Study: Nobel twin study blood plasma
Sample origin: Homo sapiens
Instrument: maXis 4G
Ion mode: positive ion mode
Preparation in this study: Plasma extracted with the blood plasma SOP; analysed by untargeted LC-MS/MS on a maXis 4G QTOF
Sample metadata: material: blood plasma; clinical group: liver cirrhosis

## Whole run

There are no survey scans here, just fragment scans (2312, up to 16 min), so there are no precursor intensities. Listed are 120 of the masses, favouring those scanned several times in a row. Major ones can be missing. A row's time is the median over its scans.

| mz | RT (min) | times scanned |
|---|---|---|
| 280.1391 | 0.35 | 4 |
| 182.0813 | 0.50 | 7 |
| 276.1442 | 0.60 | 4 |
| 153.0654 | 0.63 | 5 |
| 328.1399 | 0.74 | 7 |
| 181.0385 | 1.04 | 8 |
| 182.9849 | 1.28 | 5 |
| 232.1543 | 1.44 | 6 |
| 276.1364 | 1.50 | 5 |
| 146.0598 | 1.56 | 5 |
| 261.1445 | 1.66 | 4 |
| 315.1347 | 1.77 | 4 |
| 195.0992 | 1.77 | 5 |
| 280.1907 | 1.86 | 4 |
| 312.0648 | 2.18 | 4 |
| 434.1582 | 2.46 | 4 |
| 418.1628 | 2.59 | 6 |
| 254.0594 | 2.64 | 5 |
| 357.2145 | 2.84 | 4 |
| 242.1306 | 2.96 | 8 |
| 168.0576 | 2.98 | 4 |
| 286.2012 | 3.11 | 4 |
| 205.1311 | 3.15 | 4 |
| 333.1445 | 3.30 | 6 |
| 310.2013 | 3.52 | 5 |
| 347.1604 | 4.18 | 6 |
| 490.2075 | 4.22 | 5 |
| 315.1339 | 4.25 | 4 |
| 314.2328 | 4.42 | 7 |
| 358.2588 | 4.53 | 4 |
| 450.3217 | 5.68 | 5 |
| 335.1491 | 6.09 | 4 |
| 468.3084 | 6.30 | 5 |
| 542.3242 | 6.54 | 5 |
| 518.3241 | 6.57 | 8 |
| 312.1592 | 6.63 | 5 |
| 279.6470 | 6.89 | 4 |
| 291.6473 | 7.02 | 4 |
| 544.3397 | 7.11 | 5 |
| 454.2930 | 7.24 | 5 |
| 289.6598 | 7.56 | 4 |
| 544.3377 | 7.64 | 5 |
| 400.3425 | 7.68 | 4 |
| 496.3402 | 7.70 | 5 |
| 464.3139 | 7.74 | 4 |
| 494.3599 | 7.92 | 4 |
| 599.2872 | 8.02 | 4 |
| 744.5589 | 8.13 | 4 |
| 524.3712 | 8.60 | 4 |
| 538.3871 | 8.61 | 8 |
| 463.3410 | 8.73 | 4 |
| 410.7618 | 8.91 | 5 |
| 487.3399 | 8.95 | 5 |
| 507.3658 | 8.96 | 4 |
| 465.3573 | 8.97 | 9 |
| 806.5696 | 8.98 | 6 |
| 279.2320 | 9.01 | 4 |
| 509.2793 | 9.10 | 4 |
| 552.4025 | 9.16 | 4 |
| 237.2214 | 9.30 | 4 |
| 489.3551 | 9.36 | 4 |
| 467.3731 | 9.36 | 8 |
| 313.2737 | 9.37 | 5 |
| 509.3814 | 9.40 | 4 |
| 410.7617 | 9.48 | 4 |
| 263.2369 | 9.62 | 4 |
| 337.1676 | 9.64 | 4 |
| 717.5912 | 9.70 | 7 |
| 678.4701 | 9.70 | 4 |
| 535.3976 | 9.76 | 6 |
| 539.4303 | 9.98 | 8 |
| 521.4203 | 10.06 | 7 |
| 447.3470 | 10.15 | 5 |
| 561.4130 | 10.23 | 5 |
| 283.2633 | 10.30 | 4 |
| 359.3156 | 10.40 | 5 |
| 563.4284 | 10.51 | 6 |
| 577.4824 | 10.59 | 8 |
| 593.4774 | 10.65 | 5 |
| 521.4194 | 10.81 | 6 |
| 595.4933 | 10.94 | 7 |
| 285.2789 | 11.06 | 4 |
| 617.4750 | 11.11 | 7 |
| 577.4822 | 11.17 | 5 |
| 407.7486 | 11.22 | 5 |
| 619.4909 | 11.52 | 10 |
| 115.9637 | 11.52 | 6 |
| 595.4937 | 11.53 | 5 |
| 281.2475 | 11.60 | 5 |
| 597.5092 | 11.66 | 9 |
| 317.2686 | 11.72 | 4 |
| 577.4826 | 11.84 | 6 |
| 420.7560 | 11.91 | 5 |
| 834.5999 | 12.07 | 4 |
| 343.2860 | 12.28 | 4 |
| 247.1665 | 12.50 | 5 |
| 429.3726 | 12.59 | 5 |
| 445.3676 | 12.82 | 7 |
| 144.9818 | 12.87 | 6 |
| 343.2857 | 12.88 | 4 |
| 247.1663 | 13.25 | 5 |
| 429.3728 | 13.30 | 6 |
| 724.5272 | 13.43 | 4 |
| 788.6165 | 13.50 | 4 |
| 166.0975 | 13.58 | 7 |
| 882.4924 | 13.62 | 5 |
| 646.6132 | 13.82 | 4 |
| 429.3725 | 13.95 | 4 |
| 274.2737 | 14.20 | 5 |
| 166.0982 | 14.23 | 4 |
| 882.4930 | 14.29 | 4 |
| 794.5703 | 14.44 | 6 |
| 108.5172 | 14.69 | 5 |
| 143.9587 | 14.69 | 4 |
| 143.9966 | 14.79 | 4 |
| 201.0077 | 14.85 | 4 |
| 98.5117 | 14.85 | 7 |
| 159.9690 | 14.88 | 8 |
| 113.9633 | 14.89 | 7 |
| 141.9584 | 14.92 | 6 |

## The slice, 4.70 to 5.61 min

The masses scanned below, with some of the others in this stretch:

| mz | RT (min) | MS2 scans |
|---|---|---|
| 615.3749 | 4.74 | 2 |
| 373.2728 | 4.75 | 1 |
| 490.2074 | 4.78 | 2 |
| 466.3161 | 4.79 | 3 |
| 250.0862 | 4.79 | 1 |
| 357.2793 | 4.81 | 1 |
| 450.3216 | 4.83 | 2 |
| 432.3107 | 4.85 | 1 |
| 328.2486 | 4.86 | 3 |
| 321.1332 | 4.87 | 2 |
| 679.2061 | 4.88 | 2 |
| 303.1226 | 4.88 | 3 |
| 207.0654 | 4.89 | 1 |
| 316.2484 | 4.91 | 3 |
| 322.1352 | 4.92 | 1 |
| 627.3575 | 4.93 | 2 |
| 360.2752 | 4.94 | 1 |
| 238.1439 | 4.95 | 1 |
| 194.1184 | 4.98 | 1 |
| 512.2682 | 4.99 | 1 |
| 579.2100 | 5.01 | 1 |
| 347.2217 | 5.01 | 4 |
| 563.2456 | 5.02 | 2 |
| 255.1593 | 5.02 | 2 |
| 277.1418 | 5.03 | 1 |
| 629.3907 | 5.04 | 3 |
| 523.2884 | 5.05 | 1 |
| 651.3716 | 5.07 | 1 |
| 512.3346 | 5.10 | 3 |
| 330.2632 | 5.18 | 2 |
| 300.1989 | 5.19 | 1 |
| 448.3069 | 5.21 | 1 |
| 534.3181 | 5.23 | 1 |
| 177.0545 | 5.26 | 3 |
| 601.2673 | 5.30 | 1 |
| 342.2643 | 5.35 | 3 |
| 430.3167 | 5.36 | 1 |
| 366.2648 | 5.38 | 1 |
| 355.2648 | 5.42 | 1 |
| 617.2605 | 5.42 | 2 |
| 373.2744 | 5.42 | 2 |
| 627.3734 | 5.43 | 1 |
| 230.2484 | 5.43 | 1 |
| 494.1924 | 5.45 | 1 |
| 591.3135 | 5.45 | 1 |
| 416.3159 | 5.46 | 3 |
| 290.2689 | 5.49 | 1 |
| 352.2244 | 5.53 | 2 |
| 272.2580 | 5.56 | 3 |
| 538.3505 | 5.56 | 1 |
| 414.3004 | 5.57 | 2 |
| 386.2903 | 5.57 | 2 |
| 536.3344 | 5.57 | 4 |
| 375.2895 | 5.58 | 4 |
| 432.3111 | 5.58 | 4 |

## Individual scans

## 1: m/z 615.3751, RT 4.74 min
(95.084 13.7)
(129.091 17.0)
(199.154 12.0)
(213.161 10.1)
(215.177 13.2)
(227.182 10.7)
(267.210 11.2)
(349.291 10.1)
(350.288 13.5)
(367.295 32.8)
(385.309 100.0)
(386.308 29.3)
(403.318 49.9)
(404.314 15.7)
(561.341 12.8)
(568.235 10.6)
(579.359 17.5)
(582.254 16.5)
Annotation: Composition C32H55O11+; not identified further. A better scan would help confirm this.

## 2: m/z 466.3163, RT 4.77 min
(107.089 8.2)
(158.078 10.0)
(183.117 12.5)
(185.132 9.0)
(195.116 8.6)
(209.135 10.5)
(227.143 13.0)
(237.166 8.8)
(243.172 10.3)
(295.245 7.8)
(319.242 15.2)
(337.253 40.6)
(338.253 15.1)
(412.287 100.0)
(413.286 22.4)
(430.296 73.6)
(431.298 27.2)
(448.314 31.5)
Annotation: Composition C26H44NO6+; not identified further. A better scan would help confirm this.

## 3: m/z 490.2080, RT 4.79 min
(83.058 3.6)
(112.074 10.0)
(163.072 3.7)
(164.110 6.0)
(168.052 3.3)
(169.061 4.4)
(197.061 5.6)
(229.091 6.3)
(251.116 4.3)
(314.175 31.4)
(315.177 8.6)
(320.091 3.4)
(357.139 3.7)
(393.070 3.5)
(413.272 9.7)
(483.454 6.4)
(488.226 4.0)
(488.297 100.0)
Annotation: Best ion formula, uncertain: C25H32NO9+. A better scan would help confirm this. Some main peaks are unassigned, so the spectrum may be mixed.

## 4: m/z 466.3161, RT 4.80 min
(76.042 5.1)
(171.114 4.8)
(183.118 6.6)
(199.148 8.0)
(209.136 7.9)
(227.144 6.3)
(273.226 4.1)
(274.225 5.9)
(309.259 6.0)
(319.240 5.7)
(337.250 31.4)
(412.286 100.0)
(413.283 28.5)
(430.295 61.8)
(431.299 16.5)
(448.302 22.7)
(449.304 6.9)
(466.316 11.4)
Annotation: Composition C26H44NO6+; not identified further. A better scan would help confirm this.

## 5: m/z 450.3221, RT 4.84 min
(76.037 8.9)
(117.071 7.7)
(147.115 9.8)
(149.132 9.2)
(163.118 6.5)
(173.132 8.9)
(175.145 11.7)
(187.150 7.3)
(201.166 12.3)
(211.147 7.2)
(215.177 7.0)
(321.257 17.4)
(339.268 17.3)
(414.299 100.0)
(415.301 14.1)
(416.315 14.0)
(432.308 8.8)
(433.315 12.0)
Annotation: Tentatively glycodeoxycholic acid, CC(CCC(=O)NCC(=O)O)C1CCC2C3CCC4CC(O)CCC4(C)C3CC(O)C12C (C26H43NO5, [M+H]+). A better scan would help confirm this. Confidence 0.53.
Peak formulas, by exact mass:
  414.299 C26H40NO3+
  339.268 C24H35O+
  321.257 C24H33+
  211.147 C16H19+
  173.132 C13H17+
  149.132 C11H17+
  117.071 C9H9+
Structure candidates for C26H43NO5 [M+H]+, most likely first:
  glycodeoxycholic acid, CC(CCC(=O)NCC(=O)O)C1CCC2C3CCC4CC(O)CCC4(C)C3CC(O)C12C: 0.53
  not listed: 0.47

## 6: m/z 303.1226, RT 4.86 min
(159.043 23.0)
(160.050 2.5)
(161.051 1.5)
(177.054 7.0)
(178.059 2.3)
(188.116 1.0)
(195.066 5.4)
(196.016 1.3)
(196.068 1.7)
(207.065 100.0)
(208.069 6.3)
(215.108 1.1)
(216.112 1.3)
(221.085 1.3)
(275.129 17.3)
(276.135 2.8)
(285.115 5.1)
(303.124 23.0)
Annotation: Tentatively mycophenolic acid, COc1c(C)c2c(c(O)c1CC=C(C)CCC(=O)O)C(=O)OC2 (C17H20O6, [M+H-H2O]+). A better scan would help confirm this. Confidence 0.65.
Peak formulas, by exact mass:
  303.124 C17H19O5+ precursor
  207.065 C11H11O4+
  177.054 C10H9O3+
  159.043 C10H7O2+
Structure candidates for C17H20O6 [M+H-H2O]+, most likely first:
  mycophenolic acid, COc1c(C)c2c(c(O)c1CC=C(C)CCC(=O)O)C(=O)OC2: 0.65
  COc1c(C)c2c(c(O)c1CCC1(C)CCC(=O)O1)C(=O)OC2: 0.04
  COc1c(C)c2c(c(O)c1CC=CCCCC(=O)O)C(=O)OC2: 0.04
  COc1c(C)c2c(c(O)c1CC=CCC(C)C(=O)O)C(=O)OC2: 0.03
  COc1c(C)c2c(c(O)c1CC=C(C)CCC(=O)O)C(=O)CO2: 0.03
  not listed: 0.21

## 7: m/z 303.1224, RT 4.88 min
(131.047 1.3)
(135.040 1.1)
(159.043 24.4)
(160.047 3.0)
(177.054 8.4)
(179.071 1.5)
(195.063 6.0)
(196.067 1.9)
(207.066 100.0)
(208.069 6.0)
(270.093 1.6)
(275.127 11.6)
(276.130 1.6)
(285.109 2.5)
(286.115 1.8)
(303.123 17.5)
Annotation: Tentatively mycophenolic acid, COc1c(C)c2c(c(O)c1CC=C(C)CCC(=O)O)C(=O)OC2 (C17H20O6, [M+H-H2O]+). Confidence 0.54.
Peak formulas, by exact mass:
  303.123 C17H19O5+ precursor
  275.127 C16H19O4+
  207.066 C11H11O4+
  177.054 C10H9O3+
  159.043 C10H7O2+
Structure candidates for C17H20O6 [M+H-H2O]+, most likely first:
  mycophenolic acid, COc1c(C)c2c(c(O)c1CC=C(C)CCC(=O)O)C(=O)OC2: 0.54
  COc1c(C)c2c(c(O)c1CC=C(C)CCC(=O)O)CC(=O)O2: 0.03
  not listed: 0.43

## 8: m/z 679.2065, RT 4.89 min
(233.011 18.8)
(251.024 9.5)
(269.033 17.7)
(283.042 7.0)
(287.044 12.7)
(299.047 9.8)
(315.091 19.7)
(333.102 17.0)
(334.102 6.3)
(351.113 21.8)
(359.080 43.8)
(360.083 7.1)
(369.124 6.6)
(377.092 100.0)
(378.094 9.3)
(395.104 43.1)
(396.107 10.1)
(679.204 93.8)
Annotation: Formula candidates: C33H35N4O10S+, score 0.10.

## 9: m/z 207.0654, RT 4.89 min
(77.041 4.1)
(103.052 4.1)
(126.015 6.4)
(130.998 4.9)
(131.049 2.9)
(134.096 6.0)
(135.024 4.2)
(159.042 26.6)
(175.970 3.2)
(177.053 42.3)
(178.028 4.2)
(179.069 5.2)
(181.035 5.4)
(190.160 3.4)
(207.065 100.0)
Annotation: Best ion formula, uncertain: C11H11O4+. This spectrum alone may not be enough to confirm it.

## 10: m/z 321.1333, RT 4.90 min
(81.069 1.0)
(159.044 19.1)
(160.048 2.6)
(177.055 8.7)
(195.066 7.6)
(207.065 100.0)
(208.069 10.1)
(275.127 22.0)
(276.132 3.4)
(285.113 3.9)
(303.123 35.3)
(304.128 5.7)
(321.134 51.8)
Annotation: Elutes with scan 6, and together they fit one molecule, C17H20O6, as [M+H-H2O]+ there and [M+H]+ here. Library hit: mycophenolic acid; C17H20O6; [M+H]+; COc1c(C)c2c(c(O)c1CC=C(C)CCC(=O)O)C(=O)OC2.
Peak formulas, by exact mass:
  321.134 C17H21O6+ precursor
  303.123 C17H19O5+
  275.127 C16H19O4+
  207.065 C11H11O4+ from *Cc1c(O)c2c(c(C)c1OC)COC2=O
  195.066 C10H11O4+ from *c1c(O)c2c(c(C)c1OC)COC2=O
  177.055 C10H9O3+
  159.044 C10H7O2+

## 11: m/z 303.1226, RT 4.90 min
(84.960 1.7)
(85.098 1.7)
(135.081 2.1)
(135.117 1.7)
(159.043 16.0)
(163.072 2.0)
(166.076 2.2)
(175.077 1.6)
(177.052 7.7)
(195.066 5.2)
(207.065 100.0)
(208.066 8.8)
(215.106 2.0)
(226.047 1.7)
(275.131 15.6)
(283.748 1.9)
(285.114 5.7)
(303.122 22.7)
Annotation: Elutes with scan 10, and the two masses fit one molecule, C17H20O6, as [M+H]+ there and [M+H-H2O]+ here. Tentatively mycophenolic acid, COc1c(C)c2c(c(O)c1CC=C(C)CCC(=O)O)C(=O)OC2 (C17H20O6, [M+H-H2O]+). A better scan would help confirm this. Confidence 0.65.
Peak formulas, by exact mass:
  207.065 C11H11O4+
  195.066 C10H11O4+
  159.043 C10H7O2+
Structure candidates for C17H20O6 [M+H-H2O]+, most likely first:
  mycophenolic acid, COc1c(C)c2c(c(O)c1CC=C(C)CCC(=O)O)C(=O)OC2: 0.65
  COc1c(C)c2c(c(O)c1CCC1(C)CCC(=O)O1)C(=O)OC2: 0.04
  COc1c(C)c2c(c(O)c1CC=CCCCC(=O)O)C(=O)OC2: 0.04
  COc1c(C)c2c(c(O)c1CC=CCC(C)C(=O)O)C(=O)OC2: 0.03
  COc1c(C)c2c(c(O)c1CC=C(C)CCC(=O)O)C(=O)CO2: 0.03
  not listed: 0.21

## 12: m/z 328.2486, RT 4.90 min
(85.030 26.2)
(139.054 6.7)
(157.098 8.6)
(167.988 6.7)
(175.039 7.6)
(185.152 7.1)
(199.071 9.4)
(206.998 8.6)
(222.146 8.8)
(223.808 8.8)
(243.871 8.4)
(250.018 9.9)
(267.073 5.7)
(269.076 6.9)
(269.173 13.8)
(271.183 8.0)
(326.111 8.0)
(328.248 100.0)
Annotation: Composition C18H34NO4+; not identified further. A better scan would help confirm this.

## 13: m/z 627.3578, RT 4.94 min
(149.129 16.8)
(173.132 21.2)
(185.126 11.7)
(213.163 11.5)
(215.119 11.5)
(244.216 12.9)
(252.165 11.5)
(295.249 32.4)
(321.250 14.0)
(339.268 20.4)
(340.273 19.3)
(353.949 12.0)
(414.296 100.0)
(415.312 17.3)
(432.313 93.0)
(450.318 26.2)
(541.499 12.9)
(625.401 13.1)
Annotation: Best ion formula, uncertain: C32H52NO11+. The selected precursor is its M+1 isotope peak.

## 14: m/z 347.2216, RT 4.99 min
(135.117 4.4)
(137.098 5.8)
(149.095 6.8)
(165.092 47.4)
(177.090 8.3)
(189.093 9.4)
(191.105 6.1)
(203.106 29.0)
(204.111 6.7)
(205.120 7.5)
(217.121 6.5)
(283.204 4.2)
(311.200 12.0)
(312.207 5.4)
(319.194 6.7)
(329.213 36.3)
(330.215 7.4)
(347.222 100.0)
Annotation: Likely formula C21H30O4 ([M+H]+, ion C21H31O4+). A better scan would help confirm this. Confidence 0.80.
Peak formulas, by exact mass:
  347.222 C21H31O4+ precursor
  312.207 C21H28O2+•
  311.200 C21H27O2+
  217.121 C14H17O2+
  203.106 C13H15O2+
  191.105 C12H15O2+
  165.092 C10H13O2+
  149.095 C10H13O+
  135.117 C10H15+
Structure candidates for C21H30O4 [M+H]+, most likely first:
  7'-carboxy-alpha-tocotrienol, CC(=CCCC1(C)CCc2c(C)c(O)c(C)c(C)c2O1)CCC(=O)O: 0.28
  not listed: 0.72

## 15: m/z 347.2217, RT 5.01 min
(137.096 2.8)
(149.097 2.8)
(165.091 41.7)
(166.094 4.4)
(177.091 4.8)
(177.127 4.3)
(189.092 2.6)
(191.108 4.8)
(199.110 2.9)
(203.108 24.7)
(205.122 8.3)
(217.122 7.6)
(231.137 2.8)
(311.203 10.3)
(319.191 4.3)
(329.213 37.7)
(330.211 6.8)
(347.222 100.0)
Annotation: Composition C21H31O4+; not identified further. A better scan would help confirm this.

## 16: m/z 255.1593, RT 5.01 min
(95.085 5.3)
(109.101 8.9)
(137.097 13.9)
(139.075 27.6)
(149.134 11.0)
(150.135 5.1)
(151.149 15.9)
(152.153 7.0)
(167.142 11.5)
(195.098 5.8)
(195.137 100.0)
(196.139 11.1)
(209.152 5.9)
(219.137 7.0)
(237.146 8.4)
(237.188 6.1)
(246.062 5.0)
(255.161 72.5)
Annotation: Formula candidates: C14H23O4+, score 0.90. Top candidate: [M+H]+ of C14H22O4. Under C14H23O4+: fragment formulas: 219.137 C14H19O2+, 195.137 C12H19O2+, 167.142 C11H19O+, 139.075 C8H11O2+, 109.101 C8H13+, 95.085 C7H11+. Losses from the precursor: C2H4O2 to 195.137.

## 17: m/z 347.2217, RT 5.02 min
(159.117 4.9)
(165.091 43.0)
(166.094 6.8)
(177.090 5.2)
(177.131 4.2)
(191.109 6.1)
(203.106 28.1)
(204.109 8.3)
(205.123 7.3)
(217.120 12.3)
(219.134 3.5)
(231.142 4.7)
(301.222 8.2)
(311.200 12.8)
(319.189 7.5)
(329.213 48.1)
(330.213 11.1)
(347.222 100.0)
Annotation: Composition C21H31O4+; not identified further. A better scan would help confirm this.

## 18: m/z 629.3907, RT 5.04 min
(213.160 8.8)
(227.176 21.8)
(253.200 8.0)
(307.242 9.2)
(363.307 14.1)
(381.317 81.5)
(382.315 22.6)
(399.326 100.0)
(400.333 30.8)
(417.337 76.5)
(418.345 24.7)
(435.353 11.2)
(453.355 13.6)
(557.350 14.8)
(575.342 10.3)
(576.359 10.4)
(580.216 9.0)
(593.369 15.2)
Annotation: Likely formula C33H56O11 ([M+H]+, ion C33H57O11+). Confidence 0.84.
Peak formulas, by exact mass:
  593.369 C33H53O9+
  575.342 C29H51O11+
  453.355 C27H49O5+
  418.345 C27H46O3+•
  417.337 C27H45O3+
  400.333 C27H44O2+•
  399.326 C27H43O2+
  307.242 C23H31+

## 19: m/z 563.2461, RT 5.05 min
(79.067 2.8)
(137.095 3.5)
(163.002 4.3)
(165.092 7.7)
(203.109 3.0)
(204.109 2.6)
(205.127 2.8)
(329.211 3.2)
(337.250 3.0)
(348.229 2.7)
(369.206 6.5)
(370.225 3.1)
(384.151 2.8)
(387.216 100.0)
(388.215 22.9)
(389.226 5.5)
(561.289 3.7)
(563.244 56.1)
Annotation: Best ion formula, uncertain: C27H40NaO11+. A better scan would help confirm this. Confidence 0.81.
Peak formulas, by exact mass:
  563.244 C27H40NaO11+ precursor
  387.216 C23H31O5+
  369.206 C23H29O4+

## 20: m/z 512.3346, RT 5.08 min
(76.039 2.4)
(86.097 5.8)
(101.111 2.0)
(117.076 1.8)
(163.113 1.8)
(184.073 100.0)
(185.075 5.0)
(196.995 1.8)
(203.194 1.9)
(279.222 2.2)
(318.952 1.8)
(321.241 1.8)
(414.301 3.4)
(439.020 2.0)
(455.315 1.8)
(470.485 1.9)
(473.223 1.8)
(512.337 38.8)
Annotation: Best ion formula, uncertain: C24H51NO8P+. A better scan would help confirm this. Confidence 0.79.
Peak formulas, by exact mass:
  512.337 C24H51NO8P+ precursor
  184.073 C5H15NO4P+
  86.097 C5H12N+

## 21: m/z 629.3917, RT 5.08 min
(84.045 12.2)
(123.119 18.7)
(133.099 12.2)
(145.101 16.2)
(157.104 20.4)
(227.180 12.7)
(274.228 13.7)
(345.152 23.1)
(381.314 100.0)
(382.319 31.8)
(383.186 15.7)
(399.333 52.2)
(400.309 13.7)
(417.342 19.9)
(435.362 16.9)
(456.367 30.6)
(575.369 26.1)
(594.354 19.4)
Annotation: Best ion formula, uncertain: C33H57O11+. A better scan would help confirm this.

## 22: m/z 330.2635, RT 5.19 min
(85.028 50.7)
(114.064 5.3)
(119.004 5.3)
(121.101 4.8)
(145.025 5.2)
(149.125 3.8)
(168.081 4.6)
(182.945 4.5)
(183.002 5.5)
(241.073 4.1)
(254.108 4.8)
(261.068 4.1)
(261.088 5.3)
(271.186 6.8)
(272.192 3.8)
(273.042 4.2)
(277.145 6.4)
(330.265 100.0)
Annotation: Best ion formula, uncertain: C18H36NO4+. Confidence 0.65.
Peak formulas, by exact mass:
  330.265 C18H36NO4+ precursor
  121.101 C9H13+
  85.028 C4H5O2+

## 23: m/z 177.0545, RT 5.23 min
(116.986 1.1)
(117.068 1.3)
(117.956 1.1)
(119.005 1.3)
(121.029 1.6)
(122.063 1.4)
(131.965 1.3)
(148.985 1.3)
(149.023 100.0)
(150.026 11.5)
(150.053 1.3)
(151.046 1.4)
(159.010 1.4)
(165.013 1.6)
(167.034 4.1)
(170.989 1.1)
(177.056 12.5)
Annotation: Composition C10H9O3+; not identified further. A better scan would help confirm this. Confidence 0.98.
Peak formulas, by exact mass:
  177.056 C10H9O3+ precursor
  149.023 C8H5O3+
Structure candidates for C10H10O4 [M+H-H2O]+, most likely first:
  Monoethyl phthalate, CCOC(=O)c1ccccc1C(=O)O: 0.32
  not listed: 0.68

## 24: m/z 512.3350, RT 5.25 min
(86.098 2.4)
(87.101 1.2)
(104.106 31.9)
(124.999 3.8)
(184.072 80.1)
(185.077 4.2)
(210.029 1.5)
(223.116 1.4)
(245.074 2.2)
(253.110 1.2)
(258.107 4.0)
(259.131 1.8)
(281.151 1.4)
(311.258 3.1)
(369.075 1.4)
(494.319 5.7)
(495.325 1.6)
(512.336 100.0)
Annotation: Likely formula C24H50NO8P ([M+H]+, ion C24H51NO8P+). A better scan would help confirm this. Confidence 0.75.
Peak formulas, by exact mass:
  512.336 C24H51NO8P+ precursor
  184.072 C5H15NO4P+
  124.999 C2H6O4P+
  104.106 C5H14NO+

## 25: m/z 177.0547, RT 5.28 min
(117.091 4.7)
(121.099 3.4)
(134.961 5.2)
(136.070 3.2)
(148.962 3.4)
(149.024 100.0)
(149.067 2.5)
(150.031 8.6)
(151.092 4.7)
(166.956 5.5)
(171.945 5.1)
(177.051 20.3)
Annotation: Composition C10H9O3+; not identified further. A better scan would help confirm this.

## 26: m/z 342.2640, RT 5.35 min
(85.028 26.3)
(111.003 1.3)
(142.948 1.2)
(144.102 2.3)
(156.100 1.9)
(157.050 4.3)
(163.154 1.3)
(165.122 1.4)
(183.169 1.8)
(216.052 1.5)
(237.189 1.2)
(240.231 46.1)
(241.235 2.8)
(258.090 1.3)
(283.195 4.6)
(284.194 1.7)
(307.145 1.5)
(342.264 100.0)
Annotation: Composition C19H36NO4+; not identified further. A better scan would help confirm this. Confidence 0.95.
Peak formulas, by exact mass:
  240.231 C15H30NO+
  144.102 C7H14NO2+
  85.028 C4H5O2+

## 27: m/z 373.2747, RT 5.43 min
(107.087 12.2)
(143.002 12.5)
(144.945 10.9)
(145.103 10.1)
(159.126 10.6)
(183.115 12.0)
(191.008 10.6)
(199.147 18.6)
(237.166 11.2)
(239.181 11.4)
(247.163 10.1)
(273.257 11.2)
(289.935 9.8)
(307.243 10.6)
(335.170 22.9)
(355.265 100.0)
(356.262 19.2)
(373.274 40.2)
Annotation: Composition C24H37O3+; not identified further. A better scan would help confirm this.

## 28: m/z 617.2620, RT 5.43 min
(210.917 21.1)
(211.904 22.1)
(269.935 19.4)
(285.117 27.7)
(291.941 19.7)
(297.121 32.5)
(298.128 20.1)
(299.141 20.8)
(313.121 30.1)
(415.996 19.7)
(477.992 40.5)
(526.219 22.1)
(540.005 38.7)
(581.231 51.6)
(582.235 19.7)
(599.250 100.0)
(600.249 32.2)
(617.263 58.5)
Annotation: Best ion formula, uncertain: C33H37N4O8+. A better scan would help confirm this.

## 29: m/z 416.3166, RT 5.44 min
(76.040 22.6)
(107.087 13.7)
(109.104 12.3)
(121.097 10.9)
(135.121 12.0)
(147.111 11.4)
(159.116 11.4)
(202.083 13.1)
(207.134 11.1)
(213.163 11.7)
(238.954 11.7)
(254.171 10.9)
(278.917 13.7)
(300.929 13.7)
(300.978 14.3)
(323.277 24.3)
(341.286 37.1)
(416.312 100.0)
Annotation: Small ions: 121.097 C4H13N2O2+, 76.040 C2H6NO2+.

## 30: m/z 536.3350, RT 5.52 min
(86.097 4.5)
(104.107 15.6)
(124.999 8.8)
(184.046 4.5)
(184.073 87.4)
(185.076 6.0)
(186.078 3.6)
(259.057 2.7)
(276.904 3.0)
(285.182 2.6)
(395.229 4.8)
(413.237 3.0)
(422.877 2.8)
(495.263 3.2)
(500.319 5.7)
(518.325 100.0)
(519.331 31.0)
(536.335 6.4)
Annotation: Best ion formula, uncertain: C26H51NO8P+.

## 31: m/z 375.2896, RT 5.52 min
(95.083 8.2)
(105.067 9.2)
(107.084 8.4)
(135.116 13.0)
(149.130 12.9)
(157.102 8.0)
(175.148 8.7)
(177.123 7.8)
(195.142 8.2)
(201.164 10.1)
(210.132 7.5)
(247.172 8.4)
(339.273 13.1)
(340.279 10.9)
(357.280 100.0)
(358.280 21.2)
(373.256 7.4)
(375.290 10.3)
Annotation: Composition C24H39O3+; not identified further.

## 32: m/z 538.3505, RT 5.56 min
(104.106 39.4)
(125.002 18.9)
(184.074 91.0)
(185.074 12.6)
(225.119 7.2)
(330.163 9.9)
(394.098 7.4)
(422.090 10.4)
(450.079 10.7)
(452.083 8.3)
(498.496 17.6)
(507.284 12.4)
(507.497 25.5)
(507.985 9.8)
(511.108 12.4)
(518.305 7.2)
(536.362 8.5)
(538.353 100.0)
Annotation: Best ion formula, uncertain: C26H53NO8P+.

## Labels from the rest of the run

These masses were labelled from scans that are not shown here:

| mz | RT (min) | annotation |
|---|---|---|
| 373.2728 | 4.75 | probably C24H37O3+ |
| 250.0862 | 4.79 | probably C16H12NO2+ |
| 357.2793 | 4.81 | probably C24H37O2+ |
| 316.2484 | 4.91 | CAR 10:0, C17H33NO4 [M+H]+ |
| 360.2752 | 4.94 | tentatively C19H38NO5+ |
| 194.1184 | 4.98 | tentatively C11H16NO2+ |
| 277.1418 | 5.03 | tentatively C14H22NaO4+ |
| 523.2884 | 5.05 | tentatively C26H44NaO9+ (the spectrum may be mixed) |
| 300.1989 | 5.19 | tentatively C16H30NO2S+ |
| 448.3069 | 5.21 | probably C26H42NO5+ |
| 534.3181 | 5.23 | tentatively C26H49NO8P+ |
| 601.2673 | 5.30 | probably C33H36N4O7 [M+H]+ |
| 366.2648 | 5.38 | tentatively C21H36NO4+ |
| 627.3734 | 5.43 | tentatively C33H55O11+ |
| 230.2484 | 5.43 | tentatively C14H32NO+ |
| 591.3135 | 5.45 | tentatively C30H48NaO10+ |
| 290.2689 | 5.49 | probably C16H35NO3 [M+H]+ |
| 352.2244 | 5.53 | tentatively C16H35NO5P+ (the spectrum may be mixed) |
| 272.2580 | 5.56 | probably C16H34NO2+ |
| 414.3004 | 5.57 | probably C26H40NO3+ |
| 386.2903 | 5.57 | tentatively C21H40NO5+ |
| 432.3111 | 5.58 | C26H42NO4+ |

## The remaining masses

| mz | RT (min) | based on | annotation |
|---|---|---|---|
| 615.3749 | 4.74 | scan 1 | probably C32H55O11+ |
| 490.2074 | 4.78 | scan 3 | tentatively C25H32NO9+ (the spectrum may be mixed) |
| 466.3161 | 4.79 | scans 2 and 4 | probably C26H44NO6+ |
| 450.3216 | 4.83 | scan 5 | tentatively glycodeoxycholic acid, C26H43NO5 [M+H]+ |
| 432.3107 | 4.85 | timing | probably [M+H-H2O]+ of the molecule that gives 450.3216 (tentatively glycodeoxycholic acid) |
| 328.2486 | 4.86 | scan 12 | probably C18H34NO4+ |
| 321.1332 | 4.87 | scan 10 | putatively mycophenolic acid, C17H20O6 [M+H]+ |
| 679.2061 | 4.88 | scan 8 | unassigned |
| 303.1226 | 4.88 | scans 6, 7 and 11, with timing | probably [M+H-H2O]+ of the molecule that gives 321.1332 (putatively mycophenolic acid) |
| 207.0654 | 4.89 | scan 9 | tentatively C11H11O4+ |
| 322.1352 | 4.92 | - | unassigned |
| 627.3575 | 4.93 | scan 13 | perhaps an isotope peak of C32H52NO11+ |
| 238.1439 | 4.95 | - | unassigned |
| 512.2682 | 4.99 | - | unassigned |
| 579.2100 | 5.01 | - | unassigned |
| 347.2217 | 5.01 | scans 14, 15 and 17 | probably C21H30O4 [M+H]+ |
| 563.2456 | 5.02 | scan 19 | tentatively C27H40NaO11+ |
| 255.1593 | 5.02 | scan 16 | unassigned |
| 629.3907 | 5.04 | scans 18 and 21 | probably C33H56O11 [M+H]+ |
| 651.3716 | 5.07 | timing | probably [M+Na]+ of the molecule that gives 629.3907 (C33H56O11) |
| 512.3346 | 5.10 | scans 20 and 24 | probably C24H50NO8P [M+H]+ |
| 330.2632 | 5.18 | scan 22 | tentatively C18H36NO4+ |
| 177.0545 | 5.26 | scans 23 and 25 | probably C10H9O3+ |
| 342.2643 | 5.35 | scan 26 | probably C19H36NO4+ |
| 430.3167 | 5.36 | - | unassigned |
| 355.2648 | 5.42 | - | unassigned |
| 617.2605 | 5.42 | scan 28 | tentatively C33H37N4O8+ |
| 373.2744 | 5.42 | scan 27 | probably C24H37O3+ |
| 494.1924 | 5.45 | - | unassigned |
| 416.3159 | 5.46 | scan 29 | unassigned |
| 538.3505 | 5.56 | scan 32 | tentatively C26H53NO8P+ |
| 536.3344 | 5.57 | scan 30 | tentatively C26H51NO8P+ |
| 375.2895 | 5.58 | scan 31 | probably C24H39O3+ |

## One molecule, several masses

- At 4.83 min, 2 masses probably come from one molecule, tentatively glycodeoxycholic acid (C26H43NO5): 450.3216 [M+H]+ and 432.3107 [M+H-H2O]+.
- At 4.87 min, 2 masses probably come from one molecule, putatively mycophenolic acid (C17H20O6): 321.1332 [M+H]+ and 303.1226 [M+H-H2O]+.
- At 5.04 min, 2 masses probably come from one molecule, C33H56O11: 629.3907 [M+H]+ and 651.3716 [M+Na]+.